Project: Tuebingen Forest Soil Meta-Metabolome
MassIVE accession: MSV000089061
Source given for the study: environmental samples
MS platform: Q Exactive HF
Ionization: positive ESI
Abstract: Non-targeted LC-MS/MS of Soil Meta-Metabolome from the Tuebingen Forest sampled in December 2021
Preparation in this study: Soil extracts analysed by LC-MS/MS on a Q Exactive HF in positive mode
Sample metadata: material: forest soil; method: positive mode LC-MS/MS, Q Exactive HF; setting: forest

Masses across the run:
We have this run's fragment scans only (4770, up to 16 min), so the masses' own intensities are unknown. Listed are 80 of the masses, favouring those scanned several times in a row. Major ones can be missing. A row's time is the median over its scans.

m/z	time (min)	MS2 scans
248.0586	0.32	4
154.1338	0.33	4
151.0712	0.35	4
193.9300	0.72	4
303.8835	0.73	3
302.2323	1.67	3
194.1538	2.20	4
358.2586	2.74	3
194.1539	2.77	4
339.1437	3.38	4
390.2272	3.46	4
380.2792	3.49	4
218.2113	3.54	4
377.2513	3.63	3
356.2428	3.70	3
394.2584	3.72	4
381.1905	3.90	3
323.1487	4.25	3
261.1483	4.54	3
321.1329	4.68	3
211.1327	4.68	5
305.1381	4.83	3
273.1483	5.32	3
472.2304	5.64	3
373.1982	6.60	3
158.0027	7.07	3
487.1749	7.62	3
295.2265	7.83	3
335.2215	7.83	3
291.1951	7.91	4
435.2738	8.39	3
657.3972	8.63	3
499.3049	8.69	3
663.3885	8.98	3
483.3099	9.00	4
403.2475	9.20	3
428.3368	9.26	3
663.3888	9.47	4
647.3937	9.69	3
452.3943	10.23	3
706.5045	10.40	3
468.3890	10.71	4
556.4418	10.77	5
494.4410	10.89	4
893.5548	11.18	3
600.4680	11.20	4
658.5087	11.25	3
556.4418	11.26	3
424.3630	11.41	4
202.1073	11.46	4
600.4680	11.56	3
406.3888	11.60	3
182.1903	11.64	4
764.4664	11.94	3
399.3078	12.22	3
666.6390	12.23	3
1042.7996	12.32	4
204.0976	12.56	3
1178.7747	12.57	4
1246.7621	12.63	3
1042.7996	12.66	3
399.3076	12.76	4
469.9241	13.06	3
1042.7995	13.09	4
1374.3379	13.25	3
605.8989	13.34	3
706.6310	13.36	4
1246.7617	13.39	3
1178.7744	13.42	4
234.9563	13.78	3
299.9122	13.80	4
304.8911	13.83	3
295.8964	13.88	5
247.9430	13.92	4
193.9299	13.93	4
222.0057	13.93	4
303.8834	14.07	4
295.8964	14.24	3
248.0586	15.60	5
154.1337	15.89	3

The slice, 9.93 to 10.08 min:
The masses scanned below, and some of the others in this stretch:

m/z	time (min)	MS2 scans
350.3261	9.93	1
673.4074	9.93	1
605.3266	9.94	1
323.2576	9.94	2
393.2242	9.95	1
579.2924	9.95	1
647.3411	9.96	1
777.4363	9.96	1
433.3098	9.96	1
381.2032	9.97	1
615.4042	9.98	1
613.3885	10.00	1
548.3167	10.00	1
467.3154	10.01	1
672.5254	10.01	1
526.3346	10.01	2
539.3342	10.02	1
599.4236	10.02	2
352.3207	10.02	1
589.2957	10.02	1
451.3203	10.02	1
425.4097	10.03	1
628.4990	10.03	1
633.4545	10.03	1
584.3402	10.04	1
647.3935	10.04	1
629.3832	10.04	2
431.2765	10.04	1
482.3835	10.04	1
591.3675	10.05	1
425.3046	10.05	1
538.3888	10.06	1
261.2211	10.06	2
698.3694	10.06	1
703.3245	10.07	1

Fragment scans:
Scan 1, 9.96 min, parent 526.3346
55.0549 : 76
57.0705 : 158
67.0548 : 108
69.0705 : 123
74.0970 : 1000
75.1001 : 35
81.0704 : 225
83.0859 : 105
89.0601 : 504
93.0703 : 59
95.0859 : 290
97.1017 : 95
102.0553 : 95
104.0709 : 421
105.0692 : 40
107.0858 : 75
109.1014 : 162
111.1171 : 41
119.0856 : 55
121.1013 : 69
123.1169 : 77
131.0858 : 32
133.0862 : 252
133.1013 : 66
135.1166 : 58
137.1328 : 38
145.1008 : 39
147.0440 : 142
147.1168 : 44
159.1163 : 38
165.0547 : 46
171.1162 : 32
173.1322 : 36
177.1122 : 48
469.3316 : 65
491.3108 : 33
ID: By mass alone: 123.1169 C9H15+, 119.0856 C9H11+, 109.1014 C8H13+, 107.0858 C8H11+, 104.0709 C4H10NO2+, 102.0553 C4H8NO2+, 97.1017 C7H13+, 95.0859 C7H11+, 93.0703 C7H9+, 89.0601 C4H9O2+, 83.0859 C6H11+, 81.0704 C6H9+.

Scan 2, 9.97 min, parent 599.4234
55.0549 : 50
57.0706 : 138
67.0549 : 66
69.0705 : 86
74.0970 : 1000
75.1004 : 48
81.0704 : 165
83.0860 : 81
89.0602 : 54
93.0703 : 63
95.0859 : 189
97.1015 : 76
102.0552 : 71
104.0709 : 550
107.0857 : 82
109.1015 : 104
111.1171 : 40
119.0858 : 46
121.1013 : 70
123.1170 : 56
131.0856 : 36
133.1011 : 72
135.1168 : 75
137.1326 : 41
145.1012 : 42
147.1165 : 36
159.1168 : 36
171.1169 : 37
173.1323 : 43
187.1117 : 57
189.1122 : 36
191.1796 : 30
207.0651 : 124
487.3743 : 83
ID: By mass alone: 123.1170 C9H15+, 109.1015 C8H13+, 107.0857 C8H11+, 104.0709 C4H10NO2+, 102.0552 C4H8NO2+, 97.1015 C7H13+, 95.0859 C7H11+, 93.0703 C7H9+, 89.0602 C4H9O2+, 83.0860 C6H11+.

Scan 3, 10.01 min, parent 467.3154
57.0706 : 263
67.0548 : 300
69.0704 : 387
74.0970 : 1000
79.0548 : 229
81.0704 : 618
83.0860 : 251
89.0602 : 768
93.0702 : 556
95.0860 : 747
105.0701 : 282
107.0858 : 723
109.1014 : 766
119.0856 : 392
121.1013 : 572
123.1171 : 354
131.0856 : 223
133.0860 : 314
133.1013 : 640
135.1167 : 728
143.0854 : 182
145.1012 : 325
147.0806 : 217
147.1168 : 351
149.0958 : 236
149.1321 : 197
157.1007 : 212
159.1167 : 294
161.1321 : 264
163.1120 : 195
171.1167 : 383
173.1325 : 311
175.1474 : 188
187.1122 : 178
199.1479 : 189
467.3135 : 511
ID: Ion formula C30H43O4+; adduct and structure open. This scan alone may not settle the call.
Annotated peaks: m/z 57.0706 C4H9+; m/z 67.0548 C5H7+; m/z 69.0704 C5H9+; m/z 79.0548 C6H7+; m/z 81.0704 C6H9+; m/z 83.0860 C6H11+; m/z 93.0702 C7H9+; m/z 95.0860 C7H11+; m/z 105.0701 C8H9+; m/z 107.0858 C8H11+; m/z 109.1014 C8H13+; m/z 119.0856 C9H11+; m/z 123.1171 C9H15+; m/z 143.0854 C11H11+; m/z 147.0806 C10H11O+; m/z 149.1321 C11H17+; m/z 157.1007 C12H13+; m/z 161.1321 C12H17+; m/z 163.1120 C11H15O+; m/z 175.1474 C13H19+; m/z 187.1122 C13H15O+; m/z 199.1479 C15H19+; m/z 467.3135 C30H43O4+ (precursor)

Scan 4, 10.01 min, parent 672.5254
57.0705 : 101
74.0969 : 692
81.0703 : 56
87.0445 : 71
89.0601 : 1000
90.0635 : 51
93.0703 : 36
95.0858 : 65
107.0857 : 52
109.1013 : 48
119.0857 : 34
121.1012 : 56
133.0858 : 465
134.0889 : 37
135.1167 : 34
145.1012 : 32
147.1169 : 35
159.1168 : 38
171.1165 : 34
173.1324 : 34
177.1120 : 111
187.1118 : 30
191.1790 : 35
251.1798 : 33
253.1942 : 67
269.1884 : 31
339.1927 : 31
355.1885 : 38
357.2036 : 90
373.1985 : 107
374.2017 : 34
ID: Ion formula C34H74NO11+; adduct and structure open. Class: Organooxygen compounds. This scan alone may not settle the call.
Annotated peaks: m/z 57.0705 C4H9+; m/z 81.0703 C6H9+; m/z 87.0445 C4H7O2+; m/z 89.0601 C4H9O2+; m/z 95.0858 C7H11+; m/z 107.0857 C8H11+; m/z 109.1013 C8H13+; m/z 177.1120 C8H17O4+; m/z 253.1942 C19H25+

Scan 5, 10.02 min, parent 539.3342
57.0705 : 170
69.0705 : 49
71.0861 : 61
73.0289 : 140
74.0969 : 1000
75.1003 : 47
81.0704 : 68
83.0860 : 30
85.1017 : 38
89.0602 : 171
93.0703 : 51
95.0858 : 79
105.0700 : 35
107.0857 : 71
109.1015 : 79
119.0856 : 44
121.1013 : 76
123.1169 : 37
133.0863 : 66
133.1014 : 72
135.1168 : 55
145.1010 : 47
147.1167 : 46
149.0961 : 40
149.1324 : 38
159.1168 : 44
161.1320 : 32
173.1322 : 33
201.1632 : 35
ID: By mass alone: 109.1015 C8H13+, 107.0857 C8H11+, 95.0858 C7H11+, 93.0703 C7H9+, 89.0602 C4H9O2+.

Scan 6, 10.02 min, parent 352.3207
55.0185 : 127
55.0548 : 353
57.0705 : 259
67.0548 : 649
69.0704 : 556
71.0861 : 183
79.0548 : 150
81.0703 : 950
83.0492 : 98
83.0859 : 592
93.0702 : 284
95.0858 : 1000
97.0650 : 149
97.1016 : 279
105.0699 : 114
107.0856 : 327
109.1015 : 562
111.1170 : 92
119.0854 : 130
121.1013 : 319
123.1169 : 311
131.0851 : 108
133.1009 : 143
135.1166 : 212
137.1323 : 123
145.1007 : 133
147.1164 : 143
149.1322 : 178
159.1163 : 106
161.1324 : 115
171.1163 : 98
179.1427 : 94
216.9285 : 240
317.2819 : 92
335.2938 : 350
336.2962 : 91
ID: A weak lead: FA 22:3, C22H38O2, [M+NH4]+.
Annotated peaks: m/z 55.0185 C3H3O+; m/z 55.0548 C4H7+; m/z 57.0705 C4H9+; m/z 67.0548 C5H7+; m/z 69.0704 C5H9+; m/z 71.0861 C5H11+; m/z 79.0548 C6H7+; m/z 81.0703 C6H9+; m/z 83.0492 C5H7O+; m/z 83.0859 C6H11+; m/z 93.0702 C7H9+; m/z 95.0858 C7H11+; m/z 97.0650 C6H9O+; m/z 97.1016 C7H13+; m/z 105.0699 C8H9+; m/z 107.0856 C8H11+; m/z 109.1015 C8H13+; m/z 111.1170 C8H15+; m/z 119.0854 C9H11+; m/z 123.1169 C9H15+; m/z 137.1323 C10H17+; m/z 149.1322 C11H17+; m/z 161.1324 C12H17+; m/z 179.1427 C12H19O+; m/z 335.2938 C22H39O2+ loss of NH3

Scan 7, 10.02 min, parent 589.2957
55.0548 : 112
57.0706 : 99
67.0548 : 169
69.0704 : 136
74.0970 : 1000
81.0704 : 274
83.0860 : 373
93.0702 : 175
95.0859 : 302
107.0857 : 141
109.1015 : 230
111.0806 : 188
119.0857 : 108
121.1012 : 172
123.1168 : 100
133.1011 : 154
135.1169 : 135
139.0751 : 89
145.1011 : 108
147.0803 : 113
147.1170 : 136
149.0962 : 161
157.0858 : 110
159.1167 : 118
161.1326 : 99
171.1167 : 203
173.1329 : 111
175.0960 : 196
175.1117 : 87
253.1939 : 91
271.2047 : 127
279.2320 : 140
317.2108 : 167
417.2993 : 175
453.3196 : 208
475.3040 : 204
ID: By mass alone: 161.1326 C12H17+, 157.0858 C8H13O3+, 123.1168 C9H15+, 119.0857 C9H11+, 111.0806 C7H11O+, 109.1015 C8H13+, 107.0857 C8H11+, 95.0859 C7H11+, 93.0702 C7H9+, 83.0860 C6H11+.

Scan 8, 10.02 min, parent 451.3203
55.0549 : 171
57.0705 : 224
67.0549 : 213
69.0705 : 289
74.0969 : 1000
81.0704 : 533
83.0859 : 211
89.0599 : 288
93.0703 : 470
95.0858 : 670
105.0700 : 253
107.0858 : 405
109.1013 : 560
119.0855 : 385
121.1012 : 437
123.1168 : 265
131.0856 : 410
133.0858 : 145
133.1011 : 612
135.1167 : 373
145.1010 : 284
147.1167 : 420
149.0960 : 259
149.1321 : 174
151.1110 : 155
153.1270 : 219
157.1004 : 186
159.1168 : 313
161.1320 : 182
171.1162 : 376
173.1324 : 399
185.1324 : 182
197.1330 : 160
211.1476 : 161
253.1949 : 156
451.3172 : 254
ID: Ion formula C30H43O3+; adduct and structure open.
Annotated peaks: m/z 55.0549 C4H7+; m/z 57.0705 C4H9+; m/z 67.0549 C5H7+; m/z 69.0705 C5H9+; m/z 81.0704 C6H9+; m/z 83.0859 C6H11+; m/z 93.0703 C7H9+; m/z 95.0858 C7H11+; m/z 105.0700 C8H9+; m/z 107.0858 C8H11+; m/z 109.1013 C8H13+; m/z 119.0855 C9H11+; m/z 123.1168 C9H15+; m/z 149.1321 C11H17+; m/z 151.1110 C10H15O+; m/z 153.1270 C10H17O+; m/z 157.1004 C12H13+; m/z 161.1320 C12H17+; m/z 185.1324 C14H17+; m/z 197.1330 C15H17+; m/z 211.1476 C16H19+; m/z 253.1949 C19H25+; m/z 451.3172 C30H43O3+ (precursor)

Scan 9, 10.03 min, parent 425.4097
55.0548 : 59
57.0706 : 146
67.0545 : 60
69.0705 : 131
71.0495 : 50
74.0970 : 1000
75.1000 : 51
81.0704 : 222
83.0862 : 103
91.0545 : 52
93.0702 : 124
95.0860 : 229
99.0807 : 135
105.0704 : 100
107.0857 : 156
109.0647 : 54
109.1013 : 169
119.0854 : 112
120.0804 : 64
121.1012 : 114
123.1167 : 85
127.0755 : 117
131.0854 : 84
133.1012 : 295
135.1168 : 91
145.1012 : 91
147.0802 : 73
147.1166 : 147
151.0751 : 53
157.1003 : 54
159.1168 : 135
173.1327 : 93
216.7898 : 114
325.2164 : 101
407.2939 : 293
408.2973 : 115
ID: By mass alone: 147.0802 C10H11O+, 127.0755 C7H11O2+, 123.1167 C9H15+, 120.0804 C8H10N+, 119.0854 C9H11+, 109.1013 C8H13+, 109.0647 C7H9O+, 107.0857 C8H11+, 105.0704 C8H9+, 99.0807 C6H11O+, 95.0860 C7H11+, 93.0702 C7H9+, 91.0545 C7H7+, 71.0495 C4H7O+, 67.0545 C5H7+.

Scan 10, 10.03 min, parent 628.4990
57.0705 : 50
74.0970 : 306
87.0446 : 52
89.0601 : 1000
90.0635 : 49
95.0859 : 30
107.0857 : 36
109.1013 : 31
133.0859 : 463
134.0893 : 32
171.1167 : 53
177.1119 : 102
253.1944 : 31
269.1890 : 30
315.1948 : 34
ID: Tentative composition C32H70NO10+. Class: Organooxygen compounds.
Annotated peaks: m/z 57.0705 C4H9+; m/z 87.0446 C4H7O2+; m/z 89.0601 C4H9O2+; m/z 177.1119 C8H17O4+

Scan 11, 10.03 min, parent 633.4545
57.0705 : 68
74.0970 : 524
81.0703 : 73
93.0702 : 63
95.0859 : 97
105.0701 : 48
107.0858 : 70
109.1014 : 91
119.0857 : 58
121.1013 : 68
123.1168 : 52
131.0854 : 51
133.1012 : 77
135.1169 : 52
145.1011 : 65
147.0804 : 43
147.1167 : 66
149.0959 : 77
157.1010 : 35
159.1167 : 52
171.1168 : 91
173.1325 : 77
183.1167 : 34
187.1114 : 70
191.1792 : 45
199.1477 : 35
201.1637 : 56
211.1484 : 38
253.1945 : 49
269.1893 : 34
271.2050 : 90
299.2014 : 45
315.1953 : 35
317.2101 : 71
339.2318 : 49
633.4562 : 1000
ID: Likely formula C32H66O10 ([M+Na]+, ion C32H66NaO10+). Class: Organooxygen compounds. Another ion of the same compound would help confirm this.
Annotated peaks: m/z 57.0705 C4H9+; m/z 81.0703 C6H9+; m/z 93.0702 C7H9+; m/z 95.0859 C7H11+; m/z 105.0701 C8H9+; m/z 107.0858 C8H11+; m/z 109.1014 C8H13+; m/z 119.0857 C9H11+; m/z 123.1168 C9H15+; m/z 147.0804 C10H11O+; m/z 157.1010 C12H13+; m/z 183.1167 C14H15+; m/z 187.1114 C13H15O+; m/z 191.1792 C14H23+; m/z 199.1477 C15H19+; m/z 201.1637 C15H21+; m/z 211.1484 C16H19+; m/z 253.1945 C19H25+; m/z 269.1893 C19H25O+; m/z 271.2050 C19H27O+; m/z 299.2014 C20H27O2+; m/z 315.1953 C20H27O3+; m/z 339.2318 C23H31O2+; m/z 633.4562 C32H66NaO10+ (precursor)

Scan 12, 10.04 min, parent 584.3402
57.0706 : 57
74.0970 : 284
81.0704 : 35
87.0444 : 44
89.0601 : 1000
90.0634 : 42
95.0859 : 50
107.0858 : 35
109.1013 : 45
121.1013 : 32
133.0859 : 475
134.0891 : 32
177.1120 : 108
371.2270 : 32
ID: Tentative composition C30H50NO10+. This spectrum alone may not be enough to confirm it.
Annotated peaks: m/z 57.0706 C4H9+; m/z 87.0444 C4H7O2+; m/z 89.0601 C4H9O2+; m/z 95.0859 C7H11+; m/z 109.1013 C8H13+; m/z 177.1120 C8H17O4+

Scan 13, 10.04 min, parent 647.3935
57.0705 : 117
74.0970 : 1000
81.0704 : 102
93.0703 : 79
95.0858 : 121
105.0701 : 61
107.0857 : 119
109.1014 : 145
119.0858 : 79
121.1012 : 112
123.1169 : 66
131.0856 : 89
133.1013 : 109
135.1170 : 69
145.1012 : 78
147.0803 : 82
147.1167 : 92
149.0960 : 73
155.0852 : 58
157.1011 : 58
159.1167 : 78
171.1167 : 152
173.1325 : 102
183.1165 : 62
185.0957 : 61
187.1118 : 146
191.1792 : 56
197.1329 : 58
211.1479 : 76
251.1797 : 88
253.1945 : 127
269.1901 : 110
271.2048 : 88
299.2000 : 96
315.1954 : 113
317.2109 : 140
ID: By mass alone: 157.1011 C12H13+, 155.0852 C12H11+, 123.1169 C9H15+, 119.0858 C9H11+, 109.1014 C8H13+, 107.0857 C8H11+, 105.0701 C8H9+, 95.0858 C7H11+, 93.0703 C7H9+, 81.0704 C6H9+.

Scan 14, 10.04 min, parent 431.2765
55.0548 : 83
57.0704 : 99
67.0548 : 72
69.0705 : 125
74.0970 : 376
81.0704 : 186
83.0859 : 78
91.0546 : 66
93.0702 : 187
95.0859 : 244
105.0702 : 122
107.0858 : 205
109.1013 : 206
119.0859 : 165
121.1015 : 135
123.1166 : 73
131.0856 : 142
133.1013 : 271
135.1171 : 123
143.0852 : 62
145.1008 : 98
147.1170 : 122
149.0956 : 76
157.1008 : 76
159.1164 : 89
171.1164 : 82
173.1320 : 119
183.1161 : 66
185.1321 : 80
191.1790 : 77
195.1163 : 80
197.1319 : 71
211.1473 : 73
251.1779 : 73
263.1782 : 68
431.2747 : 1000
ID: Likely formula C24H40O5 ([M+Na]+, ion C24H40NaO5+). This scan alone may not settle the call.
Annotated peaks: m/z 55.0548 C4H7+; m/z 57.0704 C4H9+; m/z 67.0548 C5H7+; m/z 69.0705 C5H9+; m/z 81.0704 C6H9+; m/z 83.0859 C6H11+; m/z 91.0546 C7H7+; m/z 93.0702 C7H9+; m/z 95.0859 C7H11+; m/z 105.0702 C8H9+; m/z 107.0858 C8H11+; m/z 109.1013 C8H13+; m/z 119.0859 C9H11+; m/z 123.1166 C9H15+; m/z 143.0852 C11H11+; m/z 157.1008 C12H13+; m/z 183.1161 C14H15+; m/z 185.1321 C14H17+; m/z 191.1790 C14H23+; m/z 195.1163 C15H15+; m/z 197.1319 C15H17+; m/z 211.1473 C16H19+; m/z 431.2747 C24H40NaO5+ (precursor)

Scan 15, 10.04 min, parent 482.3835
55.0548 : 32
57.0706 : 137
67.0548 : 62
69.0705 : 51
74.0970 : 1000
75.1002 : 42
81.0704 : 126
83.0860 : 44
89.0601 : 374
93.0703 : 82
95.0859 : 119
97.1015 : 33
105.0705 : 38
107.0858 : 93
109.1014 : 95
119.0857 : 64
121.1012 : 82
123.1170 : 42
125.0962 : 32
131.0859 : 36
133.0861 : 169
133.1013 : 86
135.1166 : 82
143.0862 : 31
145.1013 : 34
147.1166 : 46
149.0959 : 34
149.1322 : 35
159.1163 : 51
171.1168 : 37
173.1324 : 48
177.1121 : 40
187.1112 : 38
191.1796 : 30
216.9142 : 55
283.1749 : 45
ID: By mass alone: 119.0857 C9H11+, 109.1014 C8H13+, 107.0858 C8H11+, 95.0859 C7H11+, 93.0703 C7H9+, 89.0601 C4H9O2+.

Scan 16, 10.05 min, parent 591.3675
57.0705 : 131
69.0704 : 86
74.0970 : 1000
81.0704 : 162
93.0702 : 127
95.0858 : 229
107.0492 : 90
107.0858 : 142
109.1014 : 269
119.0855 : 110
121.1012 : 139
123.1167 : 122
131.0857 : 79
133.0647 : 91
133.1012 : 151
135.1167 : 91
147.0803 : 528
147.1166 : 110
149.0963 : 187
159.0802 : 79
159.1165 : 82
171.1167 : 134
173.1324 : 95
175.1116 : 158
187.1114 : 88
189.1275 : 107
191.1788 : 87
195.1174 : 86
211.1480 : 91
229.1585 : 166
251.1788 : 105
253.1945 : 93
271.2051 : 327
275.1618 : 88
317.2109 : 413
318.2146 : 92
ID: By mass alone: 159.0802 C11H11O+, 123.1167 C9H15+, 119.0855 C9H11+, 109.1014 C8H13+, 107.0858 C8H11+, 107.0492 C7H7O+, 95.0858 C7H11+, 93.0702 C7H9+.

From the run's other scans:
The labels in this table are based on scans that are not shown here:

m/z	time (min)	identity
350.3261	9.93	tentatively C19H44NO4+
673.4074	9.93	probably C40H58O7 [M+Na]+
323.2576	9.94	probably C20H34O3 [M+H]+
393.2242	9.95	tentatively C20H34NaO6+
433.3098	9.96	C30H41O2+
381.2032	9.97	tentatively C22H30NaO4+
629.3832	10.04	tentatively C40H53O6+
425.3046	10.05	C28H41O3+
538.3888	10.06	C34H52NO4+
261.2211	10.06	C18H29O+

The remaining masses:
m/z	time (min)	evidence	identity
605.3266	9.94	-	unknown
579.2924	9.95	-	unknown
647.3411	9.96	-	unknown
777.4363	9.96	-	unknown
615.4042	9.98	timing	probably [M+H-2H2O]+ of the molecule that gives 673.4074 (C40H58O7)
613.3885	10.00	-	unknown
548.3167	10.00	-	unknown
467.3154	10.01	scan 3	probably C30H43O4+
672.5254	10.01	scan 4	probably C34H74NO11+
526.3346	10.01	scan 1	unknown
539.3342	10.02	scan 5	unknown
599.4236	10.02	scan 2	unknown
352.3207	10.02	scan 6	tentatively FA 22:3, C22H38O2 [M+NH4]+
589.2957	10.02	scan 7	unknown
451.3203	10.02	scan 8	C30H43O3+
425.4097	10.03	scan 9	unknown
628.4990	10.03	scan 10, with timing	probably [M+NH4]+ of the molecule that gives 633.4545 (C32H66O10)
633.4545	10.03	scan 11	probably C32H66O10 [M+Na]+
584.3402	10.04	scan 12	tentatively C30H50NO10+
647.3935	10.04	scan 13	unknown
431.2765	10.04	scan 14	probably C24H40O5 [M+Na]+
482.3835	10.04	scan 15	unknown
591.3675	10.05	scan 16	unknown
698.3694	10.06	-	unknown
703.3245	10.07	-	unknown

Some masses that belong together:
- At 9.93 min, 2 masses probably come from one molecule, C40H58O7: 673.4074 [M+Na]+ and 615.4042 [M+H-2H2O]+.
- At 10.03 min, 2 masses probably come from one molecule, C32H66O10: 633.4545 [M+Na]+ and 628.4990 [M+NH4]+.